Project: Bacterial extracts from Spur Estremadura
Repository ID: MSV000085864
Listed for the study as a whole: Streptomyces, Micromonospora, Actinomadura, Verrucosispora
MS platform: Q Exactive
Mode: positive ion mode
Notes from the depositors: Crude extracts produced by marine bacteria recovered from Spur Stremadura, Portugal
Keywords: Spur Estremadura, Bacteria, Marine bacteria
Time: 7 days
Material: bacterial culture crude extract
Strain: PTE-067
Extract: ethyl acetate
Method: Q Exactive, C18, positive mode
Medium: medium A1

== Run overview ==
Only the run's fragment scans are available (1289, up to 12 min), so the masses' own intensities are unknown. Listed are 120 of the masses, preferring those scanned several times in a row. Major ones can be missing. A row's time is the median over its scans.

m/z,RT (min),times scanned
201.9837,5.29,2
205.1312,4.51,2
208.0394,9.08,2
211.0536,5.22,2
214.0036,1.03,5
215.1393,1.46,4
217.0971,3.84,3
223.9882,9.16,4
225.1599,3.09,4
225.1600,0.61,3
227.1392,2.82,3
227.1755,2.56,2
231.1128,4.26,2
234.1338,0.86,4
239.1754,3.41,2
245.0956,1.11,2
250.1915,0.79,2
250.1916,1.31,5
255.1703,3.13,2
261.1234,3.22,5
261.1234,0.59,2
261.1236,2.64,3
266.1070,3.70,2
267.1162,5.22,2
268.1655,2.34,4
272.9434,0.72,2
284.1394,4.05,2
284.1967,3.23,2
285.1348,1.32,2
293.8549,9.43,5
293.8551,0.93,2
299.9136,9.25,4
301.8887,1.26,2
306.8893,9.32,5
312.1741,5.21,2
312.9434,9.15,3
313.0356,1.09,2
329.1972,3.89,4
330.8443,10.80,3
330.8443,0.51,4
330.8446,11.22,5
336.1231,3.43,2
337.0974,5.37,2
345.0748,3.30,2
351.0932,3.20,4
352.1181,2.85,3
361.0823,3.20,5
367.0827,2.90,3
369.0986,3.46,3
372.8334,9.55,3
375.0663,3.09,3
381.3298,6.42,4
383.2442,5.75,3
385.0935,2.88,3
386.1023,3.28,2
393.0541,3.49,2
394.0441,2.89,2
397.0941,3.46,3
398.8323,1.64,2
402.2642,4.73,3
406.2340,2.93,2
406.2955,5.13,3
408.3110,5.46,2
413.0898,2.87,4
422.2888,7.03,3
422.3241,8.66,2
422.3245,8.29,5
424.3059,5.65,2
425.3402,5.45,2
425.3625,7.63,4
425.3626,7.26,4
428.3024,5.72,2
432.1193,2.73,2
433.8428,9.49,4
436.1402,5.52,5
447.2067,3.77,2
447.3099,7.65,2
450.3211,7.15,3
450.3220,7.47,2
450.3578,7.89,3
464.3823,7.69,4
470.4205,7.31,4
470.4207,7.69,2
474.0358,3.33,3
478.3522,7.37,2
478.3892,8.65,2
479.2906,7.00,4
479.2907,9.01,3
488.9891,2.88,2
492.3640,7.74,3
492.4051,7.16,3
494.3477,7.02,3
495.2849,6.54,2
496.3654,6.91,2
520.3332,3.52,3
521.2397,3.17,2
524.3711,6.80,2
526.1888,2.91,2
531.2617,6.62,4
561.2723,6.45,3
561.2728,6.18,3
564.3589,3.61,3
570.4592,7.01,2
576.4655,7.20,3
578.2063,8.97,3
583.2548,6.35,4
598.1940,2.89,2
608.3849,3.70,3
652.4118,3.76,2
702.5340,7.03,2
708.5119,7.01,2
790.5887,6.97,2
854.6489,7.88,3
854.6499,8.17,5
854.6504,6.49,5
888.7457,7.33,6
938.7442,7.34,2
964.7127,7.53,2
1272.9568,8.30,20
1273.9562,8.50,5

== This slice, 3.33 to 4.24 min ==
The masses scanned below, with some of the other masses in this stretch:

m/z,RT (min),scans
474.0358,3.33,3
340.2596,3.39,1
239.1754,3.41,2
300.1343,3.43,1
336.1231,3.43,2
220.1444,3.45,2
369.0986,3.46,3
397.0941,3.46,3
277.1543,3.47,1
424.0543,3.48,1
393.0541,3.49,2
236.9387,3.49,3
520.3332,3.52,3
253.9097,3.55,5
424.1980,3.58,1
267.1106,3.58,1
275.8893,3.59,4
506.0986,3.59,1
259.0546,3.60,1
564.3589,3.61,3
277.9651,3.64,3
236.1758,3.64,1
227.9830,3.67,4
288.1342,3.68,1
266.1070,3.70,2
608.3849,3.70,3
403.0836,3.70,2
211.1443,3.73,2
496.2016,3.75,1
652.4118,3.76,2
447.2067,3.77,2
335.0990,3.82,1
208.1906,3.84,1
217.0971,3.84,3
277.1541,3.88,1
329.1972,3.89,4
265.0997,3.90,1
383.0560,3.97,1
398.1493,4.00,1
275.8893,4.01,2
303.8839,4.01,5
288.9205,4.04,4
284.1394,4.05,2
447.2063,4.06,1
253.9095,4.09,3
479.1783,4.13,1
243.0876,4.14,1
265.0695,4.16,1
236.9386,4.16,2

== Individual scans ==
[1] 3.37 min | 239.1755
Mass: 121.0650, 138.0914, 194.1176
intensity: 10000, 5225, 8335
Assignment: Likely formula C13H19NO2 ([M+NH4]+, ion C13H23N2O2+). Estimated probability 0.87. Class: Phenols.
Candidates for C13H19NO2 [M+NH4]+, with the chance of each:
  CCC(C)C(=O)NCCc1ccc(O)cc1: 13%
  C5:0 Tyramine, CCCCC(=O)NCCc1ccc(O)cc1: 8%
  N-[2-(4-hydroxyphenyl)ethyl]-3-methylbutanamide, CC(C)CC(=O)NCCc1ccc(O)cc1: 6%
  none of these: 73%
Assigned peaks:
  121.0650 C8H9O+ (C5H14N2O lost)
  138.0914 C8H12NO+ (C5H11NO lost)
  194.1176 C11H16NO2+ (C2H7N lost)

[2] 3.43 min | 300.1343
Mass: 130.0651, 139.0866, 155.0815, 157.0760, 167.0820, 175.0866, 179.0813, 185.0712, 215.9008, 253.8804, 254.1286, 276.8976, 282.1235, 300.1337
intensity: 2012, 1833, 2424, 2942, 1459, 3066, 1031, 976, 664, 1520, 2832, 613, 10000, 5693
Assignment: Tentatively O=C1C2CC3(O)c4ccccc4NC3N2C(=O)C2CCCN12 or a related isomer (C16H17N3O3, [M+H]+). Estimated probability 0.50. Class: Indoles and derivatives.
Assigned peaks:
  130.0651 C9H8N+ (C7H10N2O3 lost)
  139.0866 C7H11N2O+ (C9H7NO2 lost)
  155.0815 C7H11N2O2+ (C9H7NO lost)
  157.0760 C10H9N2+ (C6H9NO3 lost)
  167.0820 C8H11N2O2+ (C8H7NO lost)
  175.0866 C10H11N2O+ (C6H7NO2 lost)
  179.0813 C9H11N2O2+ (C7H7NO lost)
  185.0712 C11H9N2O+ (C5H9NO2 lost)
  254.1286 C15H16N3O+ (CH2O2 lost)
  282.1235 C16H16N3O2+ (H2O lost)
  300.1337 precursor

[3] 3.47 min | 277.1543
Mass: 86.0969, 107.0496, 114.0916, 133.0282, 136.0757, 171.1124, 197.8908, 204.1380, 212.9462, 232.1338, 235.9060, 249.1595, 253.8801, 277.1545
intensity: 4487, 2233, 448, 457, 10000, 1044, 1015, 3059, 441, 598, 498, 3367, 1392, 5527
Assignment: Level 3: C15H20N2O3 | [M+H]+ | Cyclo(Tyr-Leu) or isomer | CC(C)CC1NC(=O)C(Cc2ccc(O)cc2)NC1=O. Belongs to Carboxylic acids and derivatives.
Assigned peaks:
  86.0969 C5H12N+ (C10H9NO3 lost)
  107.0496 C7H7O+ (C8H14N2O2 lost)
  114.0916 C6H12NO+ (C9H9NO2 lost)
  136.0757 C8H10NO+ (C7H11NO2 lost)
  171.1124 C8H15N2O2+ (C7H6O lost)
  204.1380 C13H18NO+ (C2H3NO2 lost)
  232.1338 C14H18NO2+ (CH3NO lost)
  249.1595 C14H21N2O2+ (CO lost)
  277.1545 precursor

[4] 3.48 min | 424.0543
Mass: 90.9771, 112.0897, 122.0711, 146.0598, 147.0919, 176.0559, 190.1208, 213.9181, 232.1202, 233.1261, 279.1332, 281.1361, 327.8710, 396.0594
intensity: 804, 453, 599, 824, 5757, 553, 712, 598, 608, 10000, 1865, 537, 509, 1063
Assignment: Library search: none. Formula: undetermined. Losses from the precursor: CO to 396.0594. Small ions: 147.0919 C9H11N2+, 122.0711 C6H8N3+.

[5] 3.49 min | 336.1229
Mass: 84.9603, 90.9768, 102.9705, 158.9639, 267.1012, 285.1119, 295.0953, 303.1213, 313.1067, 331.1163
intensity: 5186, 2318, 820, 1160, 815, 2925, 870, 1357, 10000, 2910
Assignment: Likely calcium adduct ion: CaC14H22N3O4+. Estimated probability 0.66.

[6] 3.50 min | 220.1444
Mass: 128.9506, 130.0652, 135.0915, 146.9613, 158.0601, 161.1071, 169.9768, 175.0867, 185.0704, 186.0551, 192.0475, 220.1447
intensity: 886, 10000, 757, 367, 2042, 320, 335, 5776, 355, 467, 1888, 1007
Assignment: Likely formula C12H17N3O ([M+H]+, ion C12H18N3O+). A better scan would help confirm this. Estimated probability 0.71.
Candidates for C12H17N3O [M+H]+, with the chance of each:
  1-[4-(4-aminophenyl)-1-piperazinyl]ethanone, CC(=O)N1CCN(c2ccc(N)cc2)CC1: 10%
  none of these: 90%
Assigned peaks:
  130.0652 C9H8N+ (C3H10N2O lost)
  135.0915 C8H11N2+ (C4H7NO lost)
  175.0867 C10H11N2O+ (C2H7N lost)
  220.1447 precursor

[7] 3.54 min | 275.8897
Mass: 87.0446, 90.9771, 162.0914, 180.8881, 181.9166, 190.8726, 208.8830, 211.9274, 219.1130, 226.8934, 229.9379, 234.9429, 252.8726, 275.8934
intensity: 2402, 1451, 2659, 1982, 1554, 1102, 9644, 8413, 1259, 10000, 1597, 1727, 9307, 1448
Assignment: Likely inorganic or metal-containing ion. Estimated probability 0.80.

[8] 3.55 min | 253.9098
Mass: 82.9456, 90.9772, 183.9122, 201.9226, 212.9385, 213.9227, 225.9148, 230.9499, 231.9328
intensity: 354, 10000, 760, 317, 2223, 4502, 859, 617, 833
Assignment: Likely inorganic or metal-containing ion. Estimated probability 0.80.

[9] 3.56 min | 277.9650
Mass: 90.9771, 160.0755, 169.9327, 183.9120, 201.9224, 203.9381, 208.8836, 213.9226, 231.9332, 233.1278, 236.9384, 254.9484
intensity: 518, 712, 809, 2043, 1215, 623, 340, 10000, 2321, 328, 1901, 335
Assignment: Likely inorganic or metal-containing ion. Estimated probability 0.80.

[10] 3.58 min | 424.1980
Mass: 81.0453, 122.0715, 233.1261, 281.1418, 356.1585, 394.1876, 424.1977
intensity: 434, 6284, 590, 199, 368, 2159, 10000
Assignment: Best ion formula, uncertain: C22H26N5O4+. Estimated probability 0.75.
Assigned peaks:
  81.0453 C4H5N2+
  122.0715 C6H8N3+
  394.1876 C21H24N5O3+ (CH2O lost)
  424.1977 precursor

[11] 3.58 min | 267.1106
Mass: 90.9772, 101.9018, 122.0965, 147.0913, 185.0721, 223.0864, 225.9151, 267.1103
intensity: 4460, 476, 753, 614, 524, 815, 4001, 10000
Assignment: Best ion formula, uncertain: C14H16N2NaO2+. A better scan would help confirm this.

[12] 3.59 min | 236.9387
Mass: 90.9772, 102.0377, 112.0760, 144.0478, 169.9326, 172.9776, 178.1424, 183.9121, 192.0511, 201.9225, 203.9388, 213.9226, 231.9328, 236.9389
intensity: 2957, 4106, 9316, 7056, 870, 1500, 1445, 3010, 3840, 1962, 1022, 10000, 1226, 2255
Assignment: Likely inorganic or metal-containing ion. A better scan would help confirm this. Estimated probability 0.78.

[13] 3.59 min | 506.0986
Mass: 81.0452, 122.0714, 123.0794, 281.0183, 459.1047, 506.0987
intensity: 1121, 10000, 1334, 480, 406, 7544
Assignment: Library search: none. Formula: undetermined. Small ions: 122.0714 C6H8N3+, 81.0452 C4H5N2+.

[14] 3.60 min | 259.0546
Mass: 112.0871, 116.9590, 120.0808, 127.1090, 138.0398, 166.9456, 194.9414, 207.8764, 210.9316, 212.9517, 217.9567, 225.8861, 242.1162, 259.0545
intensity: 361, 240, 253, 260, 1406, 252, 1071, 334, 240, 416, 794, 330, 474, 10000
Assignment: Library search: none. Formula: undetermined.

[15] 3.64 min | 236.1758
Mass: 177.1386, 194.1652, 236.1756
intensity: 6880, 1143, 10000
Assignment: The ion is C13H22N3O+. Estimated probability 0.99.
Assigned peaks:
  177.1386 C11H17N2+ (C2H5NO lost)
  194.1652 C11H20N3+ (C2H2O lost)
  236.1756 precursor

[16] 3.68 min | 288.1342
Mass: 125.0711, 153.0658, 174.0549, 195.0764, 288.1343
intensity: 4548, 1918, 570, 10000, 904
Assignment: The ion is C15H18N3O3+. Estimated probability 1.00.
Assigned peaks:
  125.0711 C6H9N2O+ (C9H9NO2 lost)
  153.0658 C7H9N2O2+ (C8H9NO lost)
  174.0549 C10H8NO2+ (C5H10N2O lost)
  195.0764 C9H11N2O3+ (C6H7N lost)
  288.1343 precursor

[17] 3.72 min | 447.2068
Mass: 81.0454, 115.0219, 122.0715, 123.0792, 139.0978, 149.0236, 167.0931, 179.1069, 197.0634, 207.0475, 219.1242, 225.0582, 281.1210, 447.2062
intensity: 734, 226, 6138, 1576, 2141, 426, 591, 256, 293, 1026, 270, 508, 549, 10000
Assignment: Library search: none. Tentative formulas, best first: C22H31N4O4S+, score 0.31. Small ions: 167.0931 C7H11N4O+, 139.0978 C6H11N4+, 122.0715 C6H8N3+, 81.0454 C4H5N2+.

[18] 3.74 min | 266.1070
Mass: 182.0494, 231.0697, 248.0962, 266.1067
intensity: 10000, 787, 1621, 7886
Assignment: Likely CSc1nc(NCC=C(C)CO)c2[nH]cnc2n1 (C11H15N5OS, [M+H]+). Estimated probability 0.80. Class: Imidazopyrimidines.
Candidates for C11H15N5OS [M+H]+, with the chance of each:
  CSc1nc(NCC=C(C)CO)c2[nH]cnc2n1: 80%
  none of these: 20%
Assigned peaks:
  182.0494 C6H8N5S+ (*Nc1nc(SC)nc2nc[nH]c12)
  231.0697 C11H11N4S+ (H2O + NH3 lost)
  248.0962 C11H14N5S+ (H2O lost)
  266.1067 precursor

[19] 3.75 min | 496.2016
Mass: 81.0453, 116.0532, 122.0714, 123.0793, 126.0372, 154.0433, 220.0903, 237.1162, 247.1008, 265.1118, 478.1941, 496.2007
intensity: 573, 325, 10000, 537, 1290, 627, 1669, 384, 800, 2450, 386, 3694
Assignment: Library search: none. Tentative formulas, best first: C25H30N5O4S+, score 0.22. Small ions: 122.0714 C6H8N3+, 81.0453 C4H5N2+.

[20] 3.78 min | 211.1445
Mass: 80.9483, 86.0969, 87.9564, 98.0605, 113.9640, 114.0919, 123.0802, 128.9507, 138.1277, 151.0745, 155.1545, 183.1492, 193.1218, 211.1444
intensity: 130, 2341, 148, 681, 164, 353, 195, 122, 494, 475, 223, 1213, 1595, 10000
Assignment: Tentatively Cyclo(proline-leucine), CC(C)CC1NC(=O)C2CCCN2C1=O or a related isomer (C11H18N2O2, [M+H]+). Estimated probability 0.62. Class: Carboxylic acids and derivatives.
Candidates for C11H18N2O2 [M+H]+, with the chance of each:
  Cyclo(proline-leucine), CC(C)CC1NC(=O)C2CCCN2C1=O: 22%
  CCCCC1NC(=O)C2CCCN2C1=O: 6%
  none of these: 72%
Assigned peaks:
  86.0969 C5H12N+ (C6H7NO2 lost)
  98.0605 C5H8NO+ (C6H11NO lost)
  114.0919 C6H12NO+ (C5H7NO lost)
  123.0802 C8H11O+ (C3H8N2O lost)
  138.1277 C9H16N+ (C2H3NO2 lost)
  155.1545 C9H19N2+ (C2O2 lost)
  183.1492 C10H19N2O+ (CO lost)
  211.1444 precursor

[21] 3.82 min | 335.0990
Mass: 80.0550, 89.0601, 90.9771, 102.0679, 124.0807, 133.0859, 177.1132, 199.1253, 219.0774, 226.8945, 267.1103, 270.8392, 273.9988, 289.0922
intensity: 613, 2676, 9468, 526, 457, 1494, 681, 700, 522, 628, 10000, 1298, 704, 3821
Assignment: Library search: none. Formula: undetermined. Small ions: 133.0859 C6H13O3+, 89.0601 C4H9O2+. Possible markers: 89.0601 (polyethylene glycol unit).

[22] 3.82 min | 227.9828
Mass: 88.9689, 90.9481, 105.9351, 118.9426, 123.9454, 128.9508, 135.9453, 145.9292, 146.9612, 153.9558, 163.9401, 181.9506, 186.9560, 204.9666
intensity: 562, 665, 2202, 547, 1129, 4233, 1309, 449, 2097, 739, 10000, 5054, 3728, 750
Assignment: Likely inorganic or metal-containing ion. Estimated probability 0.80.

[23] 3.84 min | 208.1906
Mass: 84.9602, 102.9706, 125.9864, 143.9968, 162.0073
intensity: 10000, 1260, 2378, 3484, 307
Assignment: Best ion formula, uncertain: C10H26NO3+. The call may need more than this one scan. Much of the strong signal is not assigned to this ion.

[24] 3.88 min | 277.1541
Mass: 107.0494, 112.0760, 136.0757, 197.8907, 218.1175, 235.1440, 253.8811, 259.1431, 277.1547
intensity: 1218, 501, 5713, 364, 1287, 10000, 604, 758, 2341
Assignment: The ion is C15H21N2O3+. Estimated probability 0.92. Class: Carboxylic acids and derivatives.
Assigned peaks:
  107.0494 C7H7O+ (C8H14N2O2 lost)
  112.0760 C6H10NO+ (C9H11NO2 lost)
  136.0757 C8H10NO+ (C7H11NO2 lost)
  218.1175 C13H16NO2+ (C2H5NO lost)
  235.1440 C13H19N2O2+ (C2H2O lost)
  277.1547 precursor

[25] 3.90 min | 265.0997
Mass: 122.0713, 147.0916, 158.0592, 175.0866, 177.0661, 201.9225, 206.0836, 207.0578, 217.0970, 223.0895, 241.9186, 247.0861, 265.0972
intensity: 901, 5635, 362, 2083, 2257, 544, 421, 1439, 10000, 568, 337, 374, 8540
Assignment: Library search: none. Tentative formulas, best first: C13H17N2O2S+, score 0.64. If right, neutral C13H16N2O2S, [M+H]+. Assuming C13H17N2O2S+: assigned product ions: 223.0895 C11H15N2OS+, 217.0970 C12H13N2O2+, 177.0661 C9H9N2O2+, 175.0866 C10H11N2O+, 147.0916 C9H11N2+. Losses from the precursor: CH4S to 217.0970.

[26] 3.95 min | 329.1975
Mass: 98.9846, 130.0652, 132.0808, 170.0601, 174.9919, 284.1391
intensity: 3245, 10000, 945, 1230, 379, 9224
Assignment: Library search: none. Formula: undetermined. Losses from the precursor: C2H7N to 284.1391. Small ions: 132.0808 C9H10N+, 130.0652 C9H8N+. Possible markers: 130.0652 (indole methylene).

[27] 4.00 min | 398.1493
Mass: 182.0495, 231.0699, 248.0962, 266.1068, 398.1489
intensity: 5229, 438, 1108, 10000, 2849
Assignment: Likely 2-Methylthioribosyl-trans-zeatin, CSc1nc(NCC=C(C)CO)c2ncn(C3OC(CO)C(O)C3O)c2n1 (C16H23N5O5S, [M+H]+). Estimated probability 0.71.
Candidates for C16H23N5O5S [M+H]+, with the chance of each:
  2-Methylthioribosyl-trans-zeatin, CSc1nc(NCC=C(C)CO)c2ncn(C3OC(CO)C(O)C3O)c2n1: 71%
  none of these: 29%
Assigned peaks:
  182.0495 C6H8N5S+
  231.0699 C11H11N4S+ (C5H13NO5 lost)
  266.1068 C11H16N5OS+ (*n1cnc2c(NCC=C(C)CO)nc(SC)nc21)
  398.1489 precursor

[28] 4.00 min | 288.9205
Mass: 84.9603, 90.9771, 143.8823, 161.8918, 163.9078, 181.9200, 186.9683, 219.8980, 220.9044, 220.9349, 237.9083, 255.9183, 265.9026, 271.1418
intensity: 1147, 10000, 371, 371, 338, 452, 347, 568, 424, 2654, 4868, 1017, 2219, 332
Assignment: Likely inorganic or metal-containing ion. Estimated probability 0.80.

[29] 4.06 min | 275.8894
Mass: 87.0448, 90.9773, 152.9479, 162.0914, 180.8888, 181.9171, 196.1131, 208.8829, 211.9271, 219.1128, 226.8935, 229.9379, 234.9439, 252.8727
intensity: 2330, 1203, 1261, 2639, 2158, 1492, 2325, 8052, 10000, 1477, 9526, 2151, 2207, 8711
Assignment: Likely inorganic or metal-containing ion. Estimated probability 0.80.

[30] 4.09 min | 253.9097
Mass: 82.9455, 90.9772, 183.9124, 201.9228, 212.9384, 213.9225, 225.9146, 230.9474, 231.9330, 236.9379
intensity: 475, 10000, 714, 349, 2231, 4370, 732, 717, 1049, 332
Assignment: Likely inorganic or metal-containing ion. Estimated probability 0.80.

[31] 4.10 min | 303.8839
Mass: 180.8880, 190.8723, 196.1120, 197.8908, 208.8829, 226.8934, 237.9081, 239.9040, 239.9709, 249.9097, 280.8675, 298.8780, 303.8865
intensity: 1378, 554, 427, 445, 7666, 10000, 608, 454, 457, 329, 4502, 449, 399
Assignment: Likely inorganic or metal-containing ion. Estimated probability 0.80.

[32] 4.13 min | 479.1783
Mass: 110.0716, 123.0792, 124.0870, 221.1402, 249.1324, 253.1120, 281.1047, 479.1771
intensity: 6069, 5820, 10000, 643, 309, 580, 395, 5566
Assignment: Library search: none. Formula: undetermined. Small ions: 124.0870 C6H10N3+, 110.0716 C5H8N3+. Possible markers: 110.0716 (histidine immonium).

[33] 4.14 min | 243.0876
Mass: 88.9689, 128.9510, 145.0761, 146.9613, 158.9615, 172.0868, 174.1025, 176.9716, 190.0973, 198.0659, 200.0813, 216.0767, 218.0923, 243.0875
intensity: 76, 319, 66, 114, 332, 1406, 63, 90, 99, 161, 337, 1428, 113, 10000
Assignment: Level 2: lumichrome | C12H10N4O2 | [M+H]+ | Cc1cc2nc3nc(O)nc(O)c3nc2cc1C. Belongs to Organoheterocyclic compounds / Pteridines and derivatives.
Assigned peaks:
  172.0868 C10H10N3+ (C2HNO2 lost)
  198.0659 C11H8N3O+ (CH3NO lost)
  200.0813 C11H10N3O+ (HNCO lost)
  216.0767 C11H10N3O2+ (HCN lost)
  243.0875 precursor

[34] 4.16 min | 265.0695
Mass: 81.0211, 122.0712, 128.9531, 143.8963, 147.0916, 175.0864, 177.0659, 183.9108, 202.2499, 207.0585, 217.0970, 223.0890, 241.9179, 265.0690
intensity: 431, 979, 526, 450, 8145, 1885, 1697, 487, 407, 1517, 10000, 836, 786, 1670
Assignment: Elutes with scan 33, and the two masses fit one molecule, C12H10N4O2, as [M+H]+ there and [M+Na]+ here. The ion is then C12H10N4NaO2+.

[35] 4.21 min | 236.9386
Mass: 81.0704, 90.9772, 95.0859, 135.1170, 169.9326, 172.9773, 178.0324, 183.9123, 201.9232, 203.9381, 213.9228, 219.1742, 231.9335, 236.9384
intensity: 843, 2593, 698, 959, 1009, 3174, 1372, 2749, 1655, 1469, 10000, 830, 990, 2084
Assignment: Likely inorganic or metal-containing ion. Estimated probability 0.80.

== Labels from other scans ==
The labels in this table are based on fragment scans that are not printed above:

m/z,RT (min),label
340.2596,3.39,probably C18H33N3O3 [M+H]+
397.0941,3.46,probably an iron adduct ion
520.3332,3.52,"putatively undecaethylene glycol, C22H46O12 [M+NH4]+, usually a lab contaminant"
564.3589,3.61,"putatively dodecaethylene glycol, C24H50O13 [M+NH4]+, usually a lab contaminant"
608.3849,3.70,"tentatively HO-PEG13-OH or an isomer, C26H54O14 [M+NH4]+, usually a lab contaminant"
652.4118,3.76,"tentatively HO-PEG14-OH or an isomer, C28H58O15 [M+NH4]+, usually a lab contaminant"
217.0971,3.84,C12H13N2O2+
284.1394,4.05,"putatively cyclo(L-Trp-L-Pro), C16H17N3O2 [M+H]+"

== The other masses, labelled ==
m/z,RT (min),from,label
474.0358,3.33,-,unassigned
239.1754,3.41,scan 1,probably C13H19NO2 [M+NH4]+
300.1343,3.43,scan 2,"tentatively O=C1C2CC3(O)c4ccccc4NC3N2C(=O)C2CCCN12 or an isomer, C16H17N3O3 [M+H]+"
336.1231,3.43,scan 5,probably a calcium adduct ion
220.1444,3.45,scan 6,probably C12H17N3O [M+H]+
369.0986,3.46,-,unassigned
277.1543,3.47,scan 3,"tentatively Cyclo(Tyr-Leu) or an isomer, C15H20N2O3 [M+H]+"
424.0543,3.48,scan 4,unassigned
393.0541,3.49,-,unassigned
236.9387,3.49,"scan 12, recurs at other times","probably an inorganic or metal-containing ion (perhaps background, or a peak's tail)"
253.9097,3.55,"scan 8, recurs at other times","probably an inorganic or metal-containing ion (perhaps background, or a peak's tail)"
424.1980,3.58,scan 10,tentatively C22H26N5O4+
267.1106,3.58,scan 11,tentatively C14H16N2NaO2+
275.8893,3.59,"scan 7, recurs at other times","probably an inorganic or metal-containing ion (perhaps background, or a peak's tail)"
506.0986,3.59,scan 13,unassigned
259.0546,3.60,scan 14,unassigned
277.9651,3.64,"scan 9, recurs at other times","probably an inorganic or metal-containing ion (perhaps background, or a peak's tail)"
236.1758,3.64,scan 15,C13H22N3O+
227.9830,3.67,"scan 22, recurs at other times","probably an inorganic or metal-containing ion (perhaps background, or a peak's tail)"
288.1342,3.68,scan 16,C15H18N3O3+
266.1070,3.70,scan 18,"likely CSc1nc(NCC=C(C)CO)c2[nH]cnc2n1, C11H15N5OS [M+H]+"
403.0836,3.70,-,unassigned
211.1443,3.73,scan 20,"tentatively Cyclo(proline-leucine) or an isomer, C11H18N2O2 [M+H]+"
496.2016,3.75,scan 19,unassigned
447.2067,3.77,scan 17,unassigned
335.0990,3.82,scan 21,unassigned
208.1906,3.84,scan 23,tentatively C10H26NO3+ (the spectrum may be mixed)
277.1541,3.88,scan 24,C15H21N2O3+
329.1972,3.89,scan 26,unassigned
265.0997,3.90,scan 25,unassigned
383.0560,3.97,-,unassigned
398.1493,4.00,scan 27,"likely 2-Methylthioribosyl-trans-zeatin, C16H23N5O5S [M+H]+"
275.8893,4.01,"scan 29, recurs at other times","probably an inorganic or metal-containing ion (perhaps background, or a peak's tail)"
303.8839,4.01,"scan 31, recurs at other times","probably an inorganic or metal-containing ion (perhaps background, or a peak's tail)"
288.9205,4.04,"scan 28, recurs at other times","probably an inorganic or metal-containing ion (perhaps background, or a peak's tail)"
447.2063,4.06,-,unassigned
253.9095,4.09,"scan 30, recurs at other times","probably an inorganic or metal-containing ion (perhaps background, or a peak's tail)"
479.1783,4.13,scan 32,unassigned
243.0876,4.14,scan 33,"putatively lumichrome, C12H10N4O2 [M+H]+"
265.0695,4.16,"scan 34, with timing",probably [M+Na]+ of the molecule that gives 243.0876 (putatively lumichrome)
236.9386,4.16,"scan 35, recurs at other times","probably an inorganic or metal-containing ion (perhaps background, or a peak's tail)"

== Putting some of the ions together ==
- At 4.14 min, 2 masses probably come from one molecule, putatively lumichrome (C12H10N4O2): 243.0876 [M+H]+ and 265.0695 [M+Na]+.